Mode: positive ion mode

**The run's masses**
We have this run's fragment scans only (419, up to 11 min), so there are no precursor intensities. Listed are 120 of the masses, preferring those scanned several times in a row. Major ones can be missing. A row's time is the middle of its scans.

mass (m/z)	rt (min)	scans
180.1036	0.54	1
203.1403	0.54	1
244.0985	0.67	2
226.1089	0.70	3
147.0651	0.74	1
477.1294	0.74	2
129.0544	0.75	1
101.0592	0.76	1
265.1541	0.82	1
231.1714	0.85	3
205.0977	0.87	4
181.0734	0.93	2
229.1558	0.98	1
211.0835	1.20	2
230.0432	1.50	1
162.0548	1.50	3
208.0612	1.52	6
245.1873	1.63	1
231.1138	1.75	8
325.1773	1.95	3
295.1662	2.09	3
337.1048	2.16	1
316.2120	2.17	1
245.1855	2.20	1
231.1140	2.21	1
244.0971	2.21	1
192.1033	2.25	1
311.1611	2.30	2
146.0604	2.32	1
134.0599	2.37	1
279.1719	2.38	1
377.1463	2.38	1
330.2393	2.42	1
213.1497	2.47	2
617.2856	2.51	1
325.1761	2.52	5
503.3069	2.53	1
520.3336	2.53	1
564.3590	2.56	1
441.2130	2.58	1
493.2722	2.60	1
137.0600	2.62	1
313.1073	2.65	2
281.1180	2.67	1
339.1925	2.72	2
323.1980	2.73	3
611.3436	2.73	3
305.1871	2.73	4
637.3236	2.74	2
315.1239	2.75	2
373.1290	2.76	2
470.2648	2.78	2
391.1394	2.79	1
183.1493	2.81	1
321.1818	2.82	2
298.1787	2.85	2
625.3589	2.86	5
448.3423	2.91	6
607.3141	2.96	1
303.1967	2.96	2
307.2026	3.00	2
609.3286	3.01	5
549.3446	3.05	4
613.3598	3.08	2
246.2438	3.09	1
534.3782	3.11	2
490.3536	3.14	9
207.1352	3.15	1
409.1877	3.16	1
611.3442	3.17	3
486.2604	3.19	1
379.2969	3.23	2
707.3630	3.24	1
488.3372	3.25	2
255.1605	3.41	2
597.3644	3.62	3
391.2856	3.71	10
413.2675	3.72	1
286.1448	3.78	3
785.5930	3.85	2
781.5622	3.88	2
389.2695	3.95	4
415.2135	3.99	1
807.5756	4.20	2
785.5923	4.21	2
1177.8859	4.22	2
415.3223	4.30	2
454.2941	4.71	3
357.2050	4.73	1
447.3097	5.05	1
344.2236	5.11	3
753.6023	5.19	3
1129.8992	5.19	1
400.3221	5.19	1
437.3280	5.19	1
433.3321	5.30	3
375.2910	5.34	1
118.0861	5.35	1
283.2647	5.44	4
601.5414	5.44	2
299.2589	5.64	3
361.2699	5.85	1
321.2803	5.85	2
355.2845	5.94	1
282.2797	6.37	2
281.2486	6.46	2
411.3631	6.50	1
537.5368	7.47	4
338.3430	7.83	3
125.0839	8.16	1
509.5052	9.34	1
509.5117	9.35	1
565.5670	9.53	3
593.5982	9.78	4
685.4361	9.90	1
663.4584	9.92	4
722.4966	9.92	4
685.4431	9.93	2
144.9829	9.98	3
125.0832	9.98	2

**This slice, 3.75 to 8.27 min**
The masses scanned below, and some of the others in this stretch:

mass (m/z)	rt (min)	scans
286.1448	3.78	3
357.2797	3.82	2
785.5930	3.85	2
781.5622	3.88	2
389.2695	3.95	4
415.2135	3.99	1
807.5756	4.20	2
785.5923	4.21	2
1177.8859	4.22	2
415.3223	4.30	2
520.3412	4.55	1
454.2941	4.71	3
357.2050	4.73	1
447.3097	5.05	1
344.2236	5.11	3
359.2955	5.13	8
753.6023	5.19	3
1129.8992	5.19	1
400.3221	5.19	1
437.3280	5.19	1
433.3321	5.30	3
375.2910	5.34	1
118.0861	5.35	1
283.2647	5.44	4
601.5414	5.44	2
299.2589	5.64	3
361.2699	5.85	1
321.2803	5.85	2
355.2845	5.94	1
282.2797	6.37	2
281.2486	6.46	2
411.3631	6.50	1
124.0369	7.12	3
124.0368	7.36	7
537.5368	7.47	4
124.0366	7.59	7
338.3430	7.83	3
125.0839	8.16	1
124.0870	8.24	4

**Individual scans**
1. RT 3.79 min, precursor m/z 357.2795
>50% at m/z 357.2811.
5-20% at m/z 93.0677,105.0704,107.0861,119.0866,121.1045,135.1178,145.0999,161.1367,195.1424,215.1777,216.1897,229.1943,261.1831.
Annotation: Composition C24H37O2+; not identified further. Possibly formed in the source.

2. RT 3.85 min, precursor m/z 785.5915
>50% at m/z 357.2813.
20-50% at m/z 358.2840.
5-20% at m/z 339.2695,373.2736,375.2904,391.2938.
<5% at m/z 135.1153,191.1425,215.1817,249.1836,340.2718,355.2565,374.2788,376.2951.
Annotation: Composition C48H81O8+; not identified further.

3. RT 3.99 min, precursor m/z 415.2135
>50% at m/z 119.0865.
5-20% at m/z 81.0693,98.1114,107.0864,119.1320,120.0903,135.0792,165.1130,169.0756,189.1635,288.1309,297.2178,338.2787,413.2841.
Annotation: Tentative composition C24H31O6+. Estimated probability 0.55.
Peak formulas, by exact mass:
- 81.0693: C6H9+
- 107.0864: C8H11+
- 119.0865: C9H11+
- 165.1130: C7H17O4+
- 189.1635: C14H21+

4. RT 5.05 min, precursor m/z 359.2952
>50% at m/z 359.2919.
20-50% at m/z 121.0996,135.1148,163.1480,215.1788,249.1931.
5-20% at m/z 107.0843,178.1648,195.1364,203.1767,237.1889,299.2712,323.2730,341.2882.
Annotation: Composition C24H39O2+; not identified further.

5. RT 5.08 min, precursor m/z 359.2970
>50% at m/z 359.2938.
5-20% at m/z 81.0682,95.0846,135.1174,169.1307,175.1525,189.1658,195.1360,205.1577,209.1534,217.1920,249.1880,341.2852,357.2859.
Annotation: Tentative composition C24H39O2+.

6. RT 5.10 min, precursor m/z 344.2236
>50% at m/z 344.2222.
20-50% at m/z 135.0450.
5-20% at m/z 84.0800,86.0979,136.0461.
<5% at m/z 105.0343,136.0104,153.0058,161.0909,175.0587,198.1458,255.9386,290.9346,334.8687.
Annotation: Likely formula C21H29NO3 ([M+H]+, ion C21H30NO3+). Estimated probability 0.82.
Peak formulas, by exact mass:
- 84.0800: C5H10N+
- 105.0343: C7H5O+
- 135.0450: C8H7O2+
- 344.2222: C21H30NO3+ (precursor)
Ranked candidates for C21H29NO3 [M+H]+:
- Piperolein B, O=C(CCCCCCC=Cc1ccc2c(c1)OCO2)N1CCCCC1, p=23%
- something else, p=77%

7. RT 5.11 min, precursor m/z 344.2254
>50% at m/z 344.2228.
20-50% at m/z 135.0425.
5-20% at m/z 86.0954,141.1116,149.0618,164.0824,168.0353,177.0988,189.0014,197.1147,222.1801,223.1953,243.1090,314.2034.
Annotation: Fragments with one fitting formula: 86.0954 C5H12N+. No confident formula. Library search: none.

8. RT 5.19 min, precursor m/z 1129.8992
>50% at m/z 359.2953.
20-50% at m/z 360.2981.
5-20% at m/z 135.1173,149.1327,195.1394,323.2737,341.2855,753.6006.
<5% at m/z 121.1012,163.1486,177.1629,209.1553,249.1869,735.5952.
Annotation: Fragments with one fitting formula: 149.1327 C11H17+, 135.1173 C10H15+. No confident formula. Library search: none.

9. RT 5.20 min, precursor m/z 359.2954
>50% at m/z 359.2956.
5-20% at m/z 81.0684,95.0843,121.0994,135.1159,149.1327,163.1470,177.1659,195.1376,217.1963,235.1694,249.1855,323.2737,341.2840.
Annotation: [M+H-H2O]+ of C24H40O3; best candidate, uncertain: Lithocholic acid, CC(CCC(=O)O)C1CCC2C3CCC4CC(O)CCC4(C)C3CCC12C. Estimated probability 0.52.
Peak formulas, by exact mass:
- 95.0843: C7H11+
- 135.1159: C10H15+
- 149.1327: C11H17+
- 163.1470: C12H19+
- 195.1376: C12H19O2+
- 217.1963: C16H25+
- 235.1694: C15H23O2+
- 249.1855: C16H25O2+
- 323.2737: C24H35+ (loss of 2 H2O)
- 341.2840: C24H37O+ (loss of H2O)
- 359.2956: C24H39O2+ (precursor)
Ranked candidates for C24H40O3 [M+H-H2O]+:
- Lithocholic acid, CC(CCC(=O)O)C1CCC2C3CCC4CC(O)CCC4(C)C3CCC12C, p=52%
- CC(CCC(=O)O)C1CCC2C3CCC4(O)CCCCC4(C)C3CCC12C, p=4%
- CC(CCC(=O)O)C1CCC2C3CCC4CCCC(O)C4(C)C3CCC12C, p=4%
- something else, p=40%

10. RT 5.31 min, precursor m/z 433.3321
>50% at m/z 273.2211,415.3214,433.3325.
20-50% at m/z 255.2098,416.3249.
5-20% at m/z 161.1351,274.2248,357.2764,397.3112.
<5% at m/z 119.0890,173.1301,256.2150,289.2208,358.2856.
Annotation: Likely formula C27H44O4 ([M+H]+, ion C27H45O4+). Estimated probability 0.89.
Peak formulas, by exact mass:
- 255.2098: C19H27+
- 273.2211: C19H29O+
- 357.2764: C24H37O2+ (loss of C3H8O2)
- 397.3112: C27H41O2+ (loss of 2 H2O)
- 415.3214: C27H43O3+ (loss of H2O)
- 433.3325: C27H45O4+ (precursor)
Ranked candidates for C27H44O4 [M+H]+:
- Barbourgenin, CC1C2C(CC3C4CCC5CC(O)CCC5(C)C4CCC32C)OC12CCC(CO)CO2, p=9%
- CC1C2C(CC3C4CCC5CC(O)CCC5(C)C4CCC32C)OC12CCC(C)(O)CO2, p=6%
- CC1COC(C2(O)OC3CC4C5CCC6CC(O)CCC6(C)C5CCC4(C)C3C2C)C1, p=5%
- CC1COC2(OC3CC4C5CCC6CC(O)CCC6(C)C5CCC4(C)C3C2C)C(O)C1, p=5%
- something else, p=75%

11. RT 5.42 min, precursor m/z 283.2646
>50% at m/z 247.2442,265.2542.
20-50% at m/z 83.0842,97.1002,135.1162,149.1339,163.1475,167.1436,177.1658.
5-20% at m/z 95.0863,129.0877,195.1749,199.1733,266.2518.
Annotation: Composition C18H35O2+; not identified further. This scan alone may not settle the call.

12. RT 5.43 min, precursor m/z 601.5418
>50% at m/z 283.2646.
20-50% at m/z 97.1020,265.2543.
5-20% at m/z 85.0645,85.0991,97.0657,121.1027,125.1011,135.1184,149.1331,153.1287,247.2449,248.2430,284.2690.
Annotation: Tentative composition C36H73O6+.

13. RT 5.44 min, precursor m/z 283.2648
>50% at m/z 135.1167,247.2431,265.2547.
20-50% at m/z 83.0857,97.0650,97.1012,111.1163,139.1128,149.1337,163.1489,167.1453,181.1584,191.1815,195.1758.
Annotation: Composition C18H35O2+; not identified further. Estimated probability 1.00. Likely class: Fatty Acyls.
Peak formulas, by exact mass:
- 83.0857: C6H11+
- 97.0650: C6H9O+
- 97.1012: C7H13+
- 111.1163: C8H15+
- 135.1167: C10H15+
- 181.1584: C12H21O+
- 247.2431: C18H31+ (loss of 2 H2O)

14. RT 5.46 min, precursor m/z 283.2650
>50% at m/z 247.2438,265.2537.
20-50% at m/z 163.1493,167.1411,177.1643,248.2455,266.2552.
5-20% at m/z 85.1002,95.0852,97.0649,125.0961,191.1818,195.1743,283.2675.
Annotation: Composition C18H35O2+; not identified further. This scan alone may not settle the call.

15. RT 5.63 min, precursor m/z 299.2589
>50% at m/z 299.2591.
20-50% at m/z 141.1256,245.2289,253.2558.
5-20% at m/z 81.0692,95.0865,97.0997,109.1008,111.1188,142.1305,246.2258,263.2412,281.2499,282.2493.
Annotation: Composition C18H35O3+; not identified further. This scan alone may not settle the call.

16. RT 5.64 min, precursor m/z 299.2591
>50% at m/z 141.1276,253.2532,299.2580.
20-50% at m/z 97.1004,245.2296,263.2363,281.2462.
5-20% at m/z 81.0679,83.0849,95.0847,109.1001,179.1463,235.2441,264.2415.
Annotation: Likely formula C18H34O3 ([M+H]+, ion C18H35O3+). Estimated probability 0.86.
Peak formulas, by exact mass:
- 83.0849: C6H11+
- 95.0847: C7H11+
- 97.1004: C7H13+
- 109.1001: C8H13+
- 141.1276: C9H17O+
- 253.2532: C17H33O+ (loss of CH2O2)
- 263.2363: C18H31O+ (loss of 2 H2O)
- 281.2462: C18H33O2+ (loss of H2O)
- 299.2580: C18H35O3+ (precursor)
Ranked candidates for C18H34O3 [M+H]+:
- 10-Oxooctadecanoic acid, CCCCCCCCC(=O)CCCCCCCCC(=O)O, p=26%
- FA 18:1+1O, CCCCCCCCC1OC1CCCCCCCC(=O)O, p=5%
- something else, p=69%

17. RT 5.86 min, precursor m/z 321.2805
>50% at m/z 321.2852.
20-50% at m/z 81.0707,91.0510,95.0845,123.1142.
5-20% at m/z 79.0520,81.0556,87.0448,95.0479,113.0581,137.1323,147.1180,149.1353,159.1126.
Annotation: Fragments with one fitting formula: 137.1323 C10H17+, 87.0448 C4H7O2+, 81.0707 C6H9+. No confident formula. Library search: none.

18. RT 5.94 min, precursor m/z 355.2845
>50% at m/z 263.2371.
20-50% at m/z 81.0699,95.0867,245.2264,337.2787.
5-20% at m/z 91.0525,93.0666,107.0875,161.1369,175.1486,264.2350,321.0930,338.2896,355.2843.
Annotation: Likely the lipid MG 18:2 (C21H38O4, [M+H]+). Estimated probability 0.88.
Peak formulas, by exact mass:
- 81.0699: C6H9+
- 175.1486: C13H19+
- 245.2264: C18H29+
- 263.2371: C18H31O+ (loss of C3H8O3)
- 355.2843: C21H39O4+ (precursor)

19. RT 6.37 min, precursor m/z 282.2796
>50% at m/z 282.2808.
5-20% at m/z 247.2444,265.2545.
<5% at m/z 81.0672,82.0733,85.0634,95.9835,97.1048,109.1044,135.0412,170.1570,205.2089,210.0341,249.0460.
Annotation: Composition C18H36NO+; not identified further. This scan alone may not settle the call.

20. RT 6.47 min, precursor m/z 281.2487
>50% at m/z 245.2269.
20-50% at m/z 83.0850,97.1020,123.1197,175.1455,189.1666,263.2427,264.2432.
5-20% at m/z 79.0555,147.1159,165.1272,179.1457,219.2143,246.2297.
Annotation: Composition C18H33O2+; not identified further. Much of the strong signal is not assigned to this ion.

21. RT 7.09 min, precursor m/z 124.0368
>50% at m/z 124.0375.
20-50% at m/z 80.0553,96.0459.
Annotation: Tentative composition C4H7NNaO2+. This scan alone may not settle the call.

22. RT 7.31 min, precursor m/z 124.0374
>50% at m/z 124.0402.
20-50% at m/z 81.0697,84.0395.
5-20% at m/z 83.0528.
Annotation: Tentative composition C4H7NNaO2+. This scan alone may not settle the call.

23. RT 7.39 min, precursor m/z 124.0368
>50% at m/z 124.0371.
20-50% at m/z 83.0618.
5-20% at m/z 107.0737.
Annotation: Tentative composition C4H7NNaO2+. This scan alone may not settle the call.

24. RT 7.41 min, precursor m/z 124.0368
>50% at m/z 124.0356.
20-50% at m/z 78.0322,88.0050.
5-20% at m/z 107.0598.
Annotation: Tentative composition C4H7NNaO2+.

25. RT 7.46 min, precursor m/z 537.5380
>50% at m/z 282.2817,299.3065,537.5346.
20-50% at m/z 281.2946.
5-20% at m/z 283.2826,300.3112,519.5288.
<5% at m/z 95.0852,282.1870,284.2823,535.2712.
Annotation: Composition C34H69N2O2+; not identified further. This scan alone may not settle the call.

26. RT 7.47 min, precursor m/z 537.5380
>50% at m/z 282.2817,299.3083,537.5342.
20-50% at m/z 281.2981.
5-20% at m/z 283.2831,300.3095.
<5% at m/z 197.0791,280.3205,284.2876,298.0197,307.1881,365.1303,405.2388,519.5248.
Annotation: Composition C34H69N2O2+; not identified further. This scan alone may not settle the call.

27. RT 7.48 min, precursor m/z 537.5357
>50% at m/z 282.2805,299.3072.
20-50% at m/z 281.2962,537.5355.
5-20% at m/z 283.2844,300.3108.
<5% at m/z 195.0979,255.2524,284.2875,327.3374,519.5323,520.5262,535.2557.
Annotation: [M+H]+ of C34H68N2O2; a weak lead is N-[2-(hexadecanoylamino)ethyl]hexadecanamide, CCCCCCCCCCCCCCCC(=O)NCCNC(=O)CCCCCCCCCCCCCCC or something close to it. Estimated probability 0.65.
Peak formulas, by exact mass:
- 281.2962: C18H37N2+
- 282.2805: C18H36NO+
- 299.3072: C18H39N2O+
- 537.5355: C34H69N2O2+ (precursor)

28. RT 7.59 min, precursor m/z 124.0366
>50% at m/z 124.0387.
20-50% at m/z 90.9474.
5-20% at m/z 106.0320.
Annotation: Tentative composition C4H7NNaO2+. This scan alone may not settle the call.

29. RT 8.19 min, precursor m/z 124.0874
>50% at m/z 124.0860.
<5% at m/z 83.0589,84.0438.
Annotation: Tentative composition C6H10N3+. This scan alone may not settle the call.

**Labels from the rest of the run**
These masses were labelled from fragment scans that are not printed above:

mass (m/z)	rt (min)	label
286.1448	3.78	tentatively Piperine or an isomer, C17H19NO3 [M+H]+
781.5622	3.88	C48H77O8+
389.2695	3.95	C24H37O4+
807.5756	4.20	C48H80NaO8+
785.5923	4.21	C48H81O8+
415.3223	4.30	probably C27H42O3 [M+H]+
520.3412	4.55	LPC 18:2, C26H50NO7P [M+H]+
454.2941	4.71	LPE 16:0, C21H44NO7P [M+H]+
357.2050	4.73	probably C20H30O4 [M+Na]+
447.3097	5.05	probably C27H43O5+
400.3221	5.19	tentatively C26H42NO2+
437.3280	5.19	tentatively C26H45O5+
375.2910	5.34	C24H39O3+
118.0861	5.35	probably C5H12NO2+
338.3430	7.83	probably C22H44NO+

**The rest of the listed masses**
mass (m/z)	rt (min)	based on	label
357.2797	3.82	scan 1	probably C24H37O2+
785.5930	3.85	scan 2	probably C48H81O8+
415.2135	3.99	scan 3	tentatively C24H31O6+
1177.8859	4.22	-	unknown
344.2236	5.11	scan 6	probably C21H29NO3 [M+H]+
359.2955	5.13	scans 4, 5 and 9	tentatively Lithocholic acid, C24H40O3 [M+H-H2O]+
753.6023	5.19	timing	probably [2M+H]+ of the molecule that gives 359.2955 (tentatively Lithocholic acid)
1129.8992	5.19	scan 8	unknown
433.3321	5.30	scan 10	probably C27H44O4 [M+H]+
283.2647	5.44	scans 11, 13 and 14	probably C18H35O2+
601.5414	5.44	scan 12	tentatively C36H73O6+
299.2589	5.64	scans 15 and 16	probably C18H34O3 [M+H]+
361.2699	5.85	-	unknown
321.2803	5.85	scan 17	unknown
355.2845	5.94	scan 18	likely MG 18:2, C21H38O4 [M+H]+
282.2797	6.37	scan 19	probably C18H36NO+
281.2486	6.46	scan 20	probably C18H33O2+ (the spectrum may be mixed)
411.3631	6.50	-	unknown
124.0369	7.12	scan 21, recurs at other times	tentatively C4H7NNaO2+ (perhaps background, or a peak's tail)
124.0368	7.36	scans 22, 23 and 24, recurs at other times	tentatively C4H7NNaO2+ (perhaps background, or a peak's tail)
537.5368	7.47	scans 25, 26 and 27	tentatively N-[2-(hexadecanoylamino)ethyl]hexadecanamide or an isomer, C34H68N2O2 [M+H]+, usually a lab contaminant
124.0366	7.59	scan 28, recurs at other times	tentatively C4H7NNaO2+ (perhaps background, or a peak's tail)
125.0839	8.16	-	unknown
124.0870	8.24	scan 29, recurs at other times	tentatively C6H10N3+ (perhaps background, or a peak's tail)

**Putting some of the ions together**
- At 5.13 min, 2 masses probably come from one molecule, tentatively Lithocholic acid (C24H40O3): 359.2955 [M+H-H2O]+ and 753.6023 [2M+H]+.